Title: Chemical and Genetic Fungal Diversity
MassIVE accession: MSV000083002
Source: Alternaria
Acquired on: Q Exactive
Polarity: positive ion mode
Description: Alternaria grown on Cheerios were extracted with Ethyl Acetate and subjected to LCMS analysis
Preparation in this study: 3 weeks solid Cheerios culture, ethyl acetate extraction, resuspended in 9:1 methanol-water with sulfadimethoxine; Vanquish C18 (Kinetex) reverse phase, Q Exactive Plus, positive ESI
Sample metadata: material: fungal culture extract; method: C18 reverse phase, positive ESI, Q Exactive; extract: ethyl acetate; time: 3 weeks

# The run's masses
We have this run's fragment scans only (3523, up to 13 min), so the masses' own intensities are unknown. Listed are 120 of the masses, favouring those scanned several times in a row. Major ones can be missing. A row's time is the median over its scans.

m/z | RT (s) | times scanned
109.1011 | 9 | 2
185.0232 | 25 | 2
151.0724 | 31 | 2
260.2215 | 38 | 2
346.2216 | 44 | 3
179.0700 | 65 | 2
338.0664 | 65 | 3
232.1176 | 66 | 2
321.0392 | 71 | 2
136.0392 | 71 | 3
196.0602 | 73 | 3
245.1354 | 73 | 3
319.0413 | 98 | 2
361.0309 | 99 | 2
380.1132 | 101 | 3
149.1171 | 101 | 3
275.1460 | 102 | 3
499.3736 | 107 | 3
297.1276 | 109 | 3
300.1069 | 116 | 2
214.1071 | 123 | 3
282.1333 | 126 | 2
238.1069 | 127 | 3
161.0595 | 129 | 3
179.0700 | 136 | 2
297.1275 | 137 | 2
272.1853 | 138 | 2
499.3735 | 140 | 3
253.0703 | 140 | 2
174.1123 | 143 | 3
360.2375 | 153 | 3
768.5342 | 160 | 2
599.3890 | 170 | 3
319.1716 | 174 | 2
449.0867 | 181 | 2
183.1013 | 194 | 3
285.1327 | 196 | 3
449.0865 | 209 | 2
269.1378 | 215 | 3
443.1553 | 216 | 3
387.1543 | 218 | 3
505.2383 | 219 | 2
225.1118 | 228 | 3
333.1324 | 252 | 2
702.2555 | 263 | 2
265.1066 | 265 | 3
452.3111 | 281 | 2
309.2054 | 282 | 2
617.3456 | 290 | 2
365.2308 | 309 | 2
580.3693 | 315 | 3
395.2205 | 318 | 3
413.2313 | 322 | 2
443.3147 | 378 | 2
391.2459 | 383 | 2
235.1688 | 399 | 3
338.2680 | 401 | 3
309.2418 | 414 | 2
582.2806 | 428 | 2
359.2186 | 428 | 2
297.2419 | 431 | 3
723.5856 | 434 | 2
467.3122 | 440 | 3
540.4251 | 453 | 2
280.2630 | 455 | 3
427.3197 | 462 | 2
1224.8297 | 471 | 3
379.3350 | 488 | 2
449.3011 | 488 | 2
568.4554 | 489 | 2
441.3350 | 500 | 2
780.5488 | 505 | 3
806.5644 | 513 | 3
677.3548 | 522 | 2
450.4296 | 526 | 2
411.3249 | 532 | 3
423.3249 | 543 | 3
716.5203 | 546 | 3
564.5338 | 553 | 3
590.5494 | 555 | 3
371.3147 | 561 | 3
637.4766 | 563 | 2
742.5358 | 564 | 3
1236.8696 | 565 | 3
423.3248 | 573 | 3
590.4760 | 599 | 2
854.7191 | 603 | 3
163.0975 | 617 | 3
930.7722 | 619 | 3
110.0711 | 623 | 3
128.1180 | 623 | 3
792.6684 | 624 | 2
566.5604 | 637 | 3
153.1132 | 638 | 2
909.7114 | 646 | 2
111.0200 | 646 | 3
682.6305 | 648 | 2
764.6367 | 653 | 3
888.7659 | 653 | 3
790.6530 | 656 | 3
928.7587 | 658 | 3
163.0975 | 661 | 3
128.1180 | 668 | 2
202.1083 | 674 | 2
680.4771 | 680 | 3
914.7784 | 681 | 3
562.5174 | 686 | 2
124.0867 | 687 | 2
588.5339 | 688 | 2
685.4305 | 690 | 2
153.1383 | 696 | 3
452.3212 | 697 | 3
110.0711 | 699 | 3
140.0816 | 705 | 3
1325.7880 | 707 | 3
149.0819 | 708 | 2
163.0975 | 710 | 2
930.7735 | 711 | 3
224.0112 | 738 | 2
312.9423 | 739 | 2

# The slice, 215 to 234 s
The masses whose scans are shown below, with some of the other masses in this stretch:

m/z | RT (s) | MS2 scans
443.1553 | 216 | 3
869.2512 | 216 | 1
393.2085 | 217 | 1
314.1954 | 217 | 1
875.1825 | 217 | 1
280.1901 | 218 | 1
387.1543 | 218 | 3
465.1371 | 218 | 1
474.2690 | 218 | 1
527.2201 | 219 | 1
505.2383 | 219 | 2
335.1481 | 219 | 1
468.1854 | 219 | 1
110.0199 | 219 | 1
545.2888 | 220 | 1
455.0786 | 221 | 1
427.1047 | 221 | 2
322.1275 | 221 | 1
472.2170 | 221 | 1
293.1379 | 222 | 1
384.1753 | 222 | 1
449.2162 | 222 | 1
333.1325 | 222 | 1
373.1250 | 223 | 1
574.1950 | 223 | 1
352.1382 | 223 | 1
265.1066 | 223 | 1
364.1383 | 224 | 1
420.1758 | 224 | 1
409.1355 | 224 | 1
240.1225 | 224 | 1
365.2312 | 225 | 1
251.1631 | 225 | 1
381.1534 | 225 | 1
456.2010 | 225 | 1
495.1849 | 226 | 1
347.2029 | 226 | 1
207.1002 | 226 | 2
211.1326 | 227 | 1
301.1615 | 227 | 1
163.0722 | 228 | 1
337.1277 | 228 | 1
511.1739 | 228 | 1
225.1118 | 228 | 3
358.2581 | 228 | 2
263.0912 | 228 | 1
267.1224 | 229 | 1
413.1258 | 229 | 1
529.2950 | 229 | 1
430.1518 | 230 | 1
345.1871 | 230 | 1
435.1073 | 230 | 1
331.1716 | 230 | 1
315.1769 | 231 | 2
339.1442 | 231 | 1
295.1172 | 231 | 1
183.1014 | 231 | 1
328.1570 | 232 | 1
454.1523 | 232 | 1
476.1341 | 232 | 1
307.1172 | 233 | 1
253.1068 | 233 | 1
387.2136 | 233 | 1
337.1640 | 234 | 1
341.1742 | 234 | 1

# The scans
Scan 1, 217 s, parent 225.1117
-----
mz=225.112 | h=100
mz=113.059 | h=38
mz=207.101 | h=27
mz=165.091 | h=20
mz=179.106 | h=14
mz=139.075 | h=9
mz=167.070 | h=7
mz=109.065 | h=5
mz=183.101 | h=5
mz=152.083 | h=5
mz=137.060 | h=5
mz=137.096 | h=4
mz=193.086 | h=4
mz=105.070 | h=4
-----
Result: Ion formula C12H17O4+; adduct and structure open.
Fragment ions: 225.112: C12H17O4+ precursor | 207.101: C12H15O3+ loss of H2O | 193.086: C11H13O3+ loss of CH4O | 183.101: C10H15O3+ loss of C2H2O | 179.106: C11H15O2+ loss of CH2O2 | 167.070: C9H11O3+ loss of C3H6O | 165.091: C10H13O2+ loss of C2H4O2 | 152.083: C9H12O2+• | 139.075: C8H11O2+ loss of C4H6O2 | 137.096: C9H13O+ loss of C3H4O3 | 137.060: C8H9O2+ loss of C4H8O2 | 113.059: C6H9O2+ | 109.065: C7H9O+ | 105.070: C8H9+

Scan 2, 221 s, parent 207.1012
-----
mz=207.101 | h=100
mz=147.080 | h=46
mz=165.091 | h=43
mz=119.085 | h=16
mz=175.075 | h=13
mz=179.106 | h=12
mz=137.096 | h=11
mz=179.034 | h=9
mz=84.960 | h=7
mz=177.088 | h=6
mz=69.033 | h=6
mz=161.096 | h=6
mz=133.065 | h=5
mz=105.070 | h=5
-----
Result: Ion formula C12H15O3+; adduct and structure open.
Fragment ions: 207.101: C12H15O3+ precursor | 179.106: C11H15O2+ loss of CO | 175.075: C11H11O2+ loss of CH4O | 165.091: C10H13O2+ loss of C2H2O | 161.096: C11H13O+ loss of CH2O2 | 147.080: C10H11O+ loss of C2H4O2 | 137.096: C9H13O+ loss of C3H2O2 | 133.065: C9H9O+ loss of C3H6O2 | 119.085: C9H11+ loss of C3H4O3 | 105.070: C8H9+ | 69.033: C4H5O+

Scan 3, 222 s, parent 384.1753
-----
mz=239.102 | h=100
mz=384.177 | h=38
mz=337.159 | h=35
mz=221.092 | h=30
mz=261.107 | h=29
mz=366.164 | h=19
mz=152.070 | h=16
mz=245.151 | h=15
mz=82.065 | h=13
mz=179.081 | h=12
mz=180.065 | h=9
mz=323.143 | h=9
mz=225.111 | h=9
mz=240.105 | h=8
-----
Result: Best ion formula, uncertain: C17H26N3O7+.
Fragment ions: 384.177: C17H26N3O7+ precursor | 366.164: C17H24N3O6+ loss of H2O | 245.151: C14H19N3O+• | 239.102: C11H15N2O4+ | 221.092: C11H13N2O3+ | 180.065: C9H10NO3+ | 179.081: C9H11N2O2+ | 152.070: C8H10NO2+ | 82.065: C5H8N+

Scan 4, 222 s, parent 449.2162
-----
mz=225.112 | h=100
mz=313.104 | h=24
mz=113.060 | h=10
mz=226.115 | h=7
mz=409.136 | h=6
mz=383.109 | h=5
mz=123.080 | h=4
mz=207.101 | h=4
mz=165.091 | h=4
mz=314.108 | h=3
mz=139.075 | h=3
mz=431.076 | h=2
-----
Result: Ion formula C24H33O8+; adduct and structure open.
Fragment ions: 225.112: C12H17O4+ | 207.101: C12H15O3+ | 165.091: C10H13O2+ | 123.080: C8H11O+ | 113.060: C6H9O2+

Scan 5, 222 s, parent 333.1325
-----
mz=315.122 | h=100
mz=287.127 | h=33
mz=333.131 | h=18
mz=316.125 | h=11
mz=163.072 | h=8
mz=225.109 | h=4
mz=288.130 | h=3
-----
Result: Likely formula C18H20O6 ([M+H]+, ion C18H21O6+).
Fragment ions: 333.131: C18H21O6+ precursor | 315.122: C18H19O5+ loss of H2O | 287.127: C17H19O4+ loss of CH2O2

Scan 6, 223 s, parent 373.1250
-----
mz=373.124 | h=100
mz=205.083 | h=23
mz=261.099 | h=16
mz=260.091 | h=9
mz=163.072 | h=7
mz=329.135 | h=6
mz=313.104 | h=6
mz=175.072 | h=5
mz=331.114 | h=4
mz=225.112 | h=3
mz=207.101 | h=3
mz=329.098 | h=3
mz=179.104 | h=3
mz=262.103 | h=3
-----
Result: Neutral losses: C2H2O to 331.114, CO2 to 329.135, C2H4O2 to 313.104. Formula: undetermined. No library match.

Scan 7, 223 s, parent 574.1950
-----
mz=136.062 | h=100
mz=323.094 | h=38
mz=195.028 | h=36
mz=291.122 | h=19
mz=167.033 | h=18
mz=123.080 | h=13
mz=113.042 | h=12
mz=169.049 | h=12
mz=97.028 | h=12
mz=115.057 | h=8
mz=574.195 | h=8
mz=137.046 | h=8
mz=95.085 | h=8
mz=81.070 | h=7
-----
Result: Small ions: 169.049 C8H9O4+, 137.046 C5H5N4O+, 136.062 C5H6N5+, 123.080 C8H11O+, 97.028 C5H5O2+, 95.085 C7H11+, 81.070 C6H9+. Commonly read as 136.062 (protonated adenine), though other structures fit. Ranked ion formulas (unconfirmed): C26H32N5O8S+ 0.18. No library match.

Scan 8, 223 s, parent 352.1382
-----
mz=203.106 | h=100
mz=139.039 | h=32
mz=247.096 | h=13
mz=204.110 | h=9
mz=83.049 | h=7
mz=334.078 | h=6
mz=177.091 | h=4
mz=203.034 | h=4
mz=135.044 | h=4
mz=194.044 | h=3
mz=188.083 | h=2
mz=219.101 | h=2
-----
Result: Best ion formula, uncertain: C17H22NO7+.
Fragment ions: 247.096: C14H15O4+ | 203.106: C13H15O2+ | 177.091: C11H13O2+ | 139.039: C7H7O3+ | 83.049: C5H7O+

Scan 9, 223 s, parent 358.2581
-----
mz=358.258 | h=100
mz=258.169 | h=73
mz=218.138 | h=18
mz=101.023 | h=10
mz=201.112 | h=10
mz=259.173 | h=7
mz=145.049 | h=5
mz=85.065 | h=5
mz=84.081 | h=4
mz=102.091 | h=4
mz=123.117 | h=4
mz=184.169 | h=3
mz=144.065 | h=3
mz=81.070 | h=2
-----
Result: Likely formula C19H35NO5 ([M+H]+, ion C19H36NO5+).
Fragment ions: 358.258: C19H36NO5+ precursor | 258.169: C13H24NO4+ | 218.138: C10H20NO4+ | 201.112: C10H17O4+ | 184.169: C11H22NO+ | 145.049: C6H9O4+ | 144.065: C6H10NO3+ | 123.117: C9H15+ | 102.091: C5H12NO+ | 101.023: C4H5O3+ | 85.065: C5H9O+ | 84.081: C5H10N+
Chance of each structure for C19H35NO5 [M+H]+: 20% CCCCOC(=O)CCC(=O)OCCN1C(C)(C)CC(O)CC1(C)C (in silico) | 3% CC(C)COC(=O)CCC(=O)OCCN1C(C)(C)CC(O)CC1(C)C (in silico) | 77% not listed

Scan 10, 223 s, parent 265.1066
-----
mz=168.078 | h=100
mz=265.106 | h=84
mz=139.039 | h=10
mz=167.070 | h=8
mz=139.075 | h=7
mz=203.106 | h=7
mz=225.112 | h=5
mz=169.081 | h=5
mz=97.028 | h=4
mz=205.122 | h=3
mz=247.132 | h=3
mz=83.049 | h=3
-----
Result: Ion formula C14H17O5+; adduct and structure open. Likely class: Pyrans.
Fragment ions: 265.106: C14H17O5+ precursor | 203.106: C13H15O2+ loss of CH2O3 | 168.078: C9H12O3+• | 167.070: C9H11O3+ loss of C5H6O2 | 139.075: C8H11O2+ | 139.039: C7H7O3+ | 97.028: C5H5O2+

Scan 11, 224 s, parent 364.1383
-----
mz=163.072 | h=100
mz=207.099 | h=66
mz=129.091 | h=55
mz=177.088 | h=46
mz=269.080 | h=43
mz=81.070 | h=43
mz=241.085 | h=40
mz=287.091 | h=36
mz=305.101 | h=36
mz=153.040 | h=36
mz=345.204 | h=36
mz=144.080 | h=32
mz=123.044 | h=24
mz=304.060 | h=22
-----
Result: Best ion formula, uncertain: C18H22NO7+.
Fragment ions: 305.101: C16H17O6+ loss of C2H5NO | 287.091: C16H15O5+ loss of C2H7NO2 | 269.080: C16H13O4+ | 241.085: C15H13O3+ | 129.091: C7H13O2+ | 123.044: C7H7O2+ | 81.070: C6H9+

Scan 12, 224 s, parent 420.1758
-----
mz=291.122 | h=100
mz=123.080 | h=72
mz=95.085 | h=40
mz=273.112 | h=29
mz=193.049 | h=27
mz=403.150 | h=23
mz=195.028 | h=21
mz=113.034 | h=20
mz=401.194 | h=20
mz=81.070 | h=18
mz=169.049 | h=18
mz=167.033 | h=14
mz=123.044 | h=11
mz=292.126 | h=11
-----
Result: Ion formula C20H26N3O7+; adduct and structure open.
Fragment ions: 403.150: C20H23N2O7+ loss of NH3 | 291.122: C16H19O5+ | 273.112: C16H17O4+ | 195.028: C9H7O5+ | 193.049: C10H9O4+ | 169.049: C8H9O4+ | 167.033: C8H7O4+ | 123.080: C8H11O+ | 123.044: C7H7O2+ | 113.034: C4H5N2O2+ | 95.085: C7H11+ | 81.070: C6H9+

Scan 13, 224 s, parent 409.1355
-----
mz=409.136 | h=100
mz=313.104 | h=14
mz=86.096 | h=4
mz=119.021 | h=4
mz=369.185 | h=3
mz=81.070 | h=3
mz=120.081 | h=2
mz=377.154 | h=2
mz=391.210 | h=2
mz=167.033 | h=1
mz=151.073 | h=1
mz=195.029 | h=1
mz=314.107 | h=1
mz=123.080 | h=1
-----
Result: Likely formula C20H22N2O6 ([M+Na]+, ion C20H22N2NaO6+). Another ion of the same compound would help confirm this.
Fragment ions: 409.136: C20H22N2NaO6+ precursor | 313.104: C16H18NaO5+ loss of C4H4N2O | 195.029: C9H7O5+ | 167.033: C8H7O4+ | 151.073: C7H12NaO2+ | 123.080: C8H11O+ | 120.081: C8H10N+ | 119.021: C4H4N2NaO+ | 86.096: C5H12N+ | 81.070: C6H9+

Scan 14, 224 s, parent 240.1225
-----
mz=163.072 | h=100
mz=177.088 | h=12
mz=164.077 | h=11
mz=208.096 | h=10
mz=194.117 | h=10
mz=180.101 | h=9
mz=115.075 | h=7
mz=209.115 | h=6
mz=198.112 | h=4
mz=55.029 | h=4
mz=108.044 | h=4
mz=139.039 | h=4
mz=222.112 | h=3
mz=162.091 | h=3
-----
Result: Likely formula C12H17NO4 ([M+H]+, ion C12H18NO4+). Some main peaks are unassigned, so the spectrum may be mixed.

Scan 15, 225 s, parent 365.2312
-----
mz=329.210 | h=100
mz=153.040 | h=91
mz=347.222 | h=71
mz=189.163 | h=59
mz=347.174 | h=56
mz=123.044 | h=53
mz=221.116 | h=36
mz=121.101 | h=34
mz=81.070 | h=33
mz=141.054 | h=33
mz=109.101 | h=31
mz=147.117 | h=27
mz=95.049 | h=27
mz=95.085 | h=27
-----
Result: Likely formula C21H32O5 ([M+H]+, ion C21H33O5+).
Fragment ions: 347.222: C21H31O4+ loss of H2O | 329.210: C21H29O3+ loss of 2 H2O | 221.116: C13H17O3+ | 189.163: C14H21+ | 147.117: C11H15+ | 141.054: C7H9O3+ | 123.044: C7H7O2+ | 121.101: C9H13+ | 109.101: C8H13+ | 95.085: C7H11+ | 95.049: C6H7O+ | 81.070: C6H9+

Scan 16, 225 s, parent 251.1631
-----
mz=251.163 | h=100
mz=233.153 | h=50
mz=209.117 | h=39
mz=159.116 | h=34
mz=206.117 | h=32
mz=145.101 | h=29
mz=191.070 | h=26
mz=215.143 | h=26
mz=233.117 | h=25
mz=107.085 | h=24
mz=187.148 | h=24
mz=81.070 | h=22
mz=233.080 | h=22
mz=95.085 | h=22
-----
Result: Likely formula C15H22O3 ([M+H]+, ion C15H23O3+).
Fragment ions: 251.163: C15H23O3+ precursor | 233.153: C15H21O2+ loss of H2O | 215.143: C15H19O+ loss of 2 H2O | 209.117: C12H17O3+ loss of C3H6 | 187.148: C14H19+ loss of CH2O2 + H2O | 159.116: C12H15+ loss of C3H8O3 | 145.101: C11H13+ | 107.085: C8H11+ | 95.085: C7H11+ | 81.070: C6H9+

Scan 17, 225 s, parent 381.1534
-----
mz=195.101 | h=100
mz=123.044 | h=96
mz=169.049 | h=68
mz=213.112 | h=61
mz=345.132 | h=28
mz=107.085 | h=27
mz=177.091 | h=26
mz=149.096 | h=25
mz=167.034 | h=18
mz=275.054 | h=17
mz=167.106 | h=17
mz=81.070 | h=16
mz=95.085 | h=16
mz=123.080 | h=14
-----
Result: Likely formula C19H24O8 ([M+H]+, ion C19H25O8+).
Fragment ions: 345.132: C19H21O6+ loss of 2 H2O | 213.112: C11H17O4+ | 195.101: C11H15O3+ | 177.091: C11H13O2+ | 169.049: C8H9O4+ | 167.106: C10H15O2+ | 167.034: C8H7O4+ | 149.096: C10H13O+ | 123.080: C8H11O+ | 123.044: C7H7O2+ | 107.085: C8H11+ | 95.085: C7H11+ | 81.070: C6H9+

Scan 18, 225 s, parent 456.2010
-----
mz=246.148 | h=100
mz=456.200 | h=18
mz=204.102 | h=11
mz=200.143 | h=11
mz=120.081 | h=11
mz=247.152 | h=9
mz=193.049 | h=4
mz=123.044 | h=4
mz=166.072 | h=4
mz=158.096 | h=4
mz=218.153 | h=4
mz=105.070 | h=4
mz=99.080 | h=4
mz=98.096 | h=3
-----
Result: Best ion formula, uncertain: C25H30NO7+.
Fragment ions: 456.200: C25H30NO7+ precursor | 246.148: C15H20NO2+ | 204.102: C12H14NO2+ | 200.143: C14H18N+ | 193.049: C10H9O4+ | 123.044: C7H7O2+ | 120.081: C8H10N+

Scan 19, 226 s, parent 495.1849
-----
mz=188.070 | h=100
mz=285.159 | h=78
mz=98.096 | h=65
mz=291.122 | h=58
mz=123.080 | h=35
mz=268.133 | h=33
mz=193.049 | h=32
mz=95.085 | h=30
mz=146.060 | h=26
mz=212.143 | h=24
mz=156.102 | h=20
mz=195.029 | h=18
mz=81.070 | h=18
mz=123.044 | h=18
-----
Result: Small ions: 156.102 C8H14NO2+, 123.080 C8H11O+, 123.044 C7H7O2+, 98.096 C6H12N+, 95.085 C7H11+, 81.070 C6H9+. Formula: undetermined. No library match.

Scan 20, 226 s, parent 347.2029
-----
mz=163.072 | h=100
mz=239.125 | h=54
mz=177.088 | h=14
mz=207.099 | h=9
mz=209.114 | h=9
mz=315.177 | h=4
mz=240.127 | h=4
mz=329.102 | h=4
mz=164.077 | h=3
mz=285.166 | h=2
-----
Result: Tentatively COCNc1nc(N(COC)COC)nc(N(COC)COC)n1 (C13H26N6O5, [M+H]+).
Fragment ions: 315.177: C12H23N6O4+ loss of CH4O | 177.088: C7H9N6+ | 163.072: C6H7N6+
Chance of each structure for C13H26N6O5 [M+H]+: 69% COCNc1nc(N(COC)COC)nc(N(COC)COC)n1 | 31% not listed

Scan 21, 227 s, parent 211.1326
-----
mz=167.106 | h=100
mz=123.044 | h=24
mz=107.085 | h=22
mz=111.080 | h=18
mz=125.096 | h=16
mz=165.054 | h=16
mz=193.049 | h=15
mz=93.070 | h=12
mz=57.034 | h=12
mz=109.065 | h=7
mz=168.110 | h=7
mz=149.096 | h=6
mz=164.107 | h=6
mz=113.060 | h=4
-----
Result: Ion formula C12H19O3+; adduct and structure open.
Fragment ions: 167.106: C10H15O2+ loss of C2H4O | 149.096: C10H13O+ loss of C2H6O2 | 125.096: C8H13O+ loss of C4H6O2 | 123.044: C7H7O2+ loss of C5H12O | 113.060: C6H9O2+ loss of C6H10O | 111.080: C7H11O+ | 109.065: C7H9O+ | 107.085: C8H11+ | 93.070: C7H9+ | 57.034: C3H5O+

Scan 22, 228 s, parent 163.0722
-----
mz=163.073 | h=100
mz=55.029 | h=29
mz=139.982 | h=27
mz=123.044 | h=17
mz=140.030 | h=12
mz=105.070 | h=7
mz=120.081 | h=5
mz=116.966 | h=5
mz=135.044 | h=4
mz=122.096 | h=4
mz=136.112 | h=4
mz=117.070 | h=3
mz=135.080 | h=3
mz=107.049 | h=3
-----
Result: Small ions: 107.049 C7H7O+, 55.029 C2H3N2+. Formula: undetermined. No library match.

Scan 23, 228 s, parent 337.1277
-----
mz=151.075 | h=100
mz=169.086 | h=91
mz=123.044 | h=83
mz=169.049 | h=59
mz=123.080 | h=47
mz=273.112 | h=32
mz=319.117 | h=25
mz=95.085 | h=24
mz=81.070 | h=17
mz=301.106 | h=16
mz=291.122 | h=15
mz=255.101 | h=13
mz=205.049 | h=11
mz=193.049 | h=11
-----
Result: Likely formula C17H20O7 ([M+H]+, ion C17H21O7+).
Fragment ions: 319.117: C17H19O6+ loss of H2O | 301.106: C17H17O5+ loss of 2 H2O | 291.122: C16H19O5+ loss of CH2O2 | 273.112: C16H17O4+ loss of CH2O2 + H2O | 255.101: C16H15O3+ | 205.049: C11H9O4+ | 193.049: C10H9O4+ | 169.086: C9H13O3+ | 169.049: C8H9O4+ | 151.075: C9H11O2+ | 123.080: C8H11O+ | 123.044: C7H7O2+ | 95.085: C7H11+ | 81.070: C6H9+

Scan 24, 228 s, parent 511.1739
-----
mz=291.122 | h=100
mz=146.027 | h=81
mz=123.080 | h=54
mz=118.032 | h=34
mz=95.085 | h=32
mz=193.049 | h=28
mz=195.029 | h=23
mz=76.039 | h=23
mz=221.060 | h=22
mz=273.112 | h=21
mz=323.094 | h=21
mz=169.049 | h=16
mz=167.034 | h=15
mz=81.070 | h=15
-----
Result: Likely formula C23H30N2O9S ([M+H]+, ion C23H31N2O9S+).
Fragment ions: 323.094: C16H19O5S+ | 291.122: C16H19O5+ | 195.029: C9H7O5+ | 193.049: C10H9O4+ | 169.049: C8H9O4+ | 167.034: C8H7O4+ | 146.027: C5H8NO2S+ | 123.080: C8H11O+ | 118.032: C4H8NOS+ | 95.085: C7H11+ | 81.070: C6H9+ | 76.039: C2H6NO2+
Chance of each structure for C23H30N2O9S [M+H]+: 22% CC(=O)NC(CSC1CCCC(C)OC(=O)Cc2cc(O)cc(O)c2C(=O)C1)C(=O)NCC(=O)O (in silico) | 78% not listed

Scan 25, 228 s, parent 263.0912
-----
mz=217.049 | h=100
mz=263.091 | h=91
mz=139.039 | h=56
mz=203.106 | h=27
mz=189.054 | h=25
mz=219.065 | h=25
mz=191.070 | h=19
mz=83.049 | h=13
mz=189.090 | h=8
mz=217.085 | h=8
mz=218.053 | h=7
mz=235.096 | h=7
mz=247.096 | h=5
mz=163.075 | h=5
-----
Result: Ion formula C14H15O5+; adduct and structure open.
Fragment ions: 263.091: C14H15O5+ precursor | 235.096: C13H15O4+ loss of CO | 219.065: C12H11O4+ loss of C2H4O | 217.085: C13H13O3+ loss of CH2O2 | 217.049: C12H9O4+ loss of C2H6O | 191.070: C11H11O3+ loss of C3H4O2 | 189.090: C12H13O2+ loss of C2H2O3 | 189.054: C11H9O3+ loss of C3H6O2 | 163.075: C10H11O2+ | 139.039: C7H7O3+ | 83.049: C5H7O+

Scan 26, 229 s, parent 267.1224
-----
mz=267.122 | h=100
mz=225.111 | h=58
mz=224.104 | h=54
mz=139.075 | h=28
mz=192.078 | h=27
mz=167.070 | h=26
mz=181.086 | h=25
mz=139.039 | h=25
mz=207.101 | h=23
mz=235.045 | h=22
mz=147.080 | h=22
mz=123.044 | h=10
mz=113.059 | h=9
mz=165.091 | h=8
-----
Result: Ion formula C14H19O5+; adduct and structure open.
Fragment ions: 267.122: C14H19O5+ precursor | 225.111: C12H17O4+ loss of C2H2O | 224.104: C12H16O4+• | 207.101: C12H15O3+ loss of C2H4O2 | 192.078: C11H12O3+• | 181.086: C10H13O3+ loss of C4H6O2 | 167.070: C9H11O3+ | 165.091: C10H13O2+ | 147.080: C10H11O+ | 139.075: C8H11O2+ | 139.039: C7H7O3+ | 123.044: C7H7O2+ | 113.059: C6H9O2+

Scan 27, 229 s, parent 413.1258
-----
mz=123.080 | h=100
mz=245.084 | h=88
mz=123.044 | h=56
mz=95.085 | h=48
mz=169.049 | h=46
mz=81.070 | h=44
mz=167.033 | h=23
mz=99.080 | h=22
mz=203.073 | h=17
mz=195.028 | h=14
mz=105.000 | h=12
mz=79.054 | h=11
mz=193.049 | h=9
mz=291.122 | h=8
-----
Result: Likely formula C19H24O8S ([M+H]+, ion C19H25O8S+).
Fragment ions: 291.122: C16H19O5+ | 245.084: C11H17O4S+ | 203.073: C9H15O3S+ | 195.028: C9H7O5+ | 193.049: C10H9O4+ | 169.049: C8H9O4+ | 167.033: C8H7O4+ | 123.080: C8H11O+ | 123.044: C7H7O2+ | 105.000: C3H5O2S+ | 99.080: C6H11O+ | 95.085: C7H11+ | 81.070: C6H9+ | 79.054: C6H7+
Chance of each structure for C19H24O8S [M+H]+: 24% Sumalarin C, CC1CCCC(SCC(O)C(=O)O)CC(=O)c2c(O)cc(O)cc2CC(=O)O1 | 76% not listed

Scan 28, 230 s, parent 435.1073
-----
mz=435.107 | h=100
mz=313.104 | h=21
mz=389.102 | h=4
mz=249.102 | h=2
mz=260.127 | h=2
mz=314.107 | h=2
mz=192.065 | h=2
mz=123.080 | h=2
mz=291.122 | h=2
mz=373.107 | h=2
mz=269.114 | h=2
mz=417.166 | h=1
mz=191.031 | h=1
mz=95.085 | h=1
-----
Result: Appears at about the same time as scan 27, and the two masses fit one molecule, C19H24O8S, as [M+H]+ there and [M+Na]+ here. Likely Sumalarin C, CC1CCCC(SCC(O)C(=O)O)CC(=O)c2c(O)cc(O)cc2CC(=O)O1 or a close isomer (C19H24O8S, [M+Na]+). Likely class: Macrolides and analogues.
Fragment ions: 435.107: C19H24NaO8S+ precursor | 389.102: C18H22NaO6S+ loss of CH2O2 | 373.107: C18H22NaO5S+ loss of CH2O3 | 313.104: C16H18NaO5+ | 291.122: C16H19O5+ | 269.114: C15H18NaO3+ | 191.031: C8H8NaO4+ | 123.080: C8H11O+ | 95.085: C7H11+
Chance of each structure for C19H24O8S [M+Na]+: 36% Sumalarin C, CC1CCCC(SCC(O)C(=O)O)CC(=O)c2c(O)cc(O)cc2CC(=O)O1 | 64% not listed

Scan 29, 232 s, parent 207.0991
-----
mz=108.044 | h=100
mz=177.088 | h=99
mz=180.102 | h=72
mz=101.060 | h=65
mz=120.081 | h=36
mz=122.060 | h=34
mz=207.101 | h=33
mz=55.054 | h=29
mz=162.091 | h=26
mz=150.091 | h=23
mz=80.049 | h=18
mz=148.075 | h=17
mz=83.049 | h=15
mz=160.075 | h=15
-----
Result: Neutral losses: CH2O to 177.088. Small ions: 150.091 C9H12NO+, 101.060 C5H9O2+, 83.049 C5H7O+, 55.054 C4H7+. Formula: undetermined. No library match.

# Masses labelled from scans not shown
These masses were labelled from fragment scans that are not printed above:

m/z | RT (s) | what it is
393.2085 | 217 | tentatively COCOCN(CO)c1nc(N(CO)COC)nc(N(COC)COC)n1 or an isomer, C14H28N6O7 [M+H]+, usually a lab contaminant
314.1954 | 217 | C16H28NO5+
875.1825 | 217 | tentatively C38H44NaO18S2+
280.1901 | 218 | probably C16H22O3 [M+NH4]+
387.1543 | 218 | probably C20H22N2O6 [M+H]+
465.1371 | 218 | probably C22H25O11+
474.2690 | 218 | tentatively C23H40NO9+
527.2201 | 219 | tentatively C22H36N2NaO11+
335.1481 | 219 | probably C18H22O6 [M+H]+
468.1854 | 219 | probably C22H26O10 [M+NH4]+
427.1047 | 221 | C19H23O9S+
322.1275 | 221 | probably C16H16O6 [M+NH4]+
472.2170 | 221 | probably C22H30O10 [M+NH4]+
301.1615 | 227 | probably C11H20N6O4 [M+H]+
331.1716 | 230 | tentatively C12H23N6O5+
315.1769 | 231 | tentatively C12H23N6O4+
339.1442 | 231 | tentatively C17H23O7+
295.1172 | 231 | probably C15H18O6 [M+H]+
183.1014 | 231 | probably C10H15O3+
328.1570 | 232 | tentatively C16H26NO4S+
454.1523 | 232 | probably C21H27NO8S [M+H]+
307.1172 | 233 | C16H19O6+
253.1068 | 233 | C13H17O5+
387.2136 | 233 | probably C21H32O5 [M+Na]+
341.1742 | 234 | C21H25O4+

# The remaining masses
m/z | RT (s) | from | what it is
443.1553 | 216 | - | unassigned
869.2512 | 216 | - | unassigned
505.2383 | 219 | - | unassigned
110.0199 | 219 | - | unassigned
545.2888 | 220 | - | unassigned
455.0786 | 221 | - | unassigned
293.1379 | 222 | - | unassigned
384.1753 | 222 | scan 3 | tentatively C17H26N3O7+
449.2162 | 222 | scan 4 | C24H33O8+
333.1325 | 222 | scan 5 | probably C18H20O6 [M+H]+
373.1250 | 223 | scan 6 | unassigned
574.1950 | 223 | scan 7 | unassigned
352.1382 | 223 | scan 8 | tentatively C17H22NO7+
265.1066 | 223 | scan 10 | C14H17O5+
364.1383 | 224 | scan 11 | tentatively C18H22NO7+
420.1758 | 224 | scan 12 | C20H26N3O7+
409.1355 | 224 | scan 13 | probably C20H22N2O6 [M+Na]+
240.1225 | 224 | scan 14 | probably C12H17NO4 [M+H]+ (the spectrum may be mixed)
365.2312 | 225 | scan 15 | probably C21H32O5 [M+H]+
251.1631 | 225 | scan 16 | probably C15H22O3 [M+H]+
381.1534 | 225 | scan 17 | probably C19H24O8 [M+H]+
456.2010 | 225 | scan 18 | tentatively C25H30NO7+
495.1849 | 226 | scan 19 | unassigned
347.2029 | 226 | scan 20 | tentatively COCNc1nc(N(COC)COC)nc(N(COC)COC)n1, C13H26N6O5 [M+H]+, usually a lab contaminant
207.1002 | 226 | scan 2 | C12H15O3+
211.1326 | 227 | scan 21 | C12H19O3+
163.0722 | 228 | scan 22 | unassigned
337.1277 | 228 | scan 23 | probably C17H20O7 [M+H]+
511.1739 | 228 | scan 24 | probably C23H30N2O9S [M+H]+
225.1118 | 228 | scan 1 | C12H17O4+
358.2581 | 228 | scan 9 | probably C19H35NO5 [M+H]+
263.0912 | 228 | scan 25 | C14H15O5+
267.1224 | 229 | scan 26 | C14H19O5+
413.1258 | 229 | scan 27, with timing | probably [M+H]+ of the molecule that gives 435.1073 (likely Sumalarin C or an isomer)
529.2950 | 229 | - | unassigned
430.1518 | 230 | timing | probably [M+NH4]+ of the molecule that gives 435.1073 (likely Sumalarin C or an isomer)
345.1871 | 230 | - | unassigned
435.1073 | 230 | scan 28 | likely Sumalarin C or an isomer, C19H24O8S [M+Na]+
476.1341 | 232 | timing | probably [M+Na]+ of the molecule that gives 454.1523 (C21H27NO8S)
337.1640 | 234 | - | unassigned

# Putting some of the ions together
- At 230 s, 3 masses probably come from one molecule, likely Sumalarin C or an isomer (C19H24O8S): 435.1073 [M+Na]+, 413.1258 [M+H]+ and 430.1518 [M+NH4]+.
- At 232 s, 2 masses probably come from one molecule, C21H27NO8S: 454.1523 [M+H]+ and 476.1341 [M+Na]+.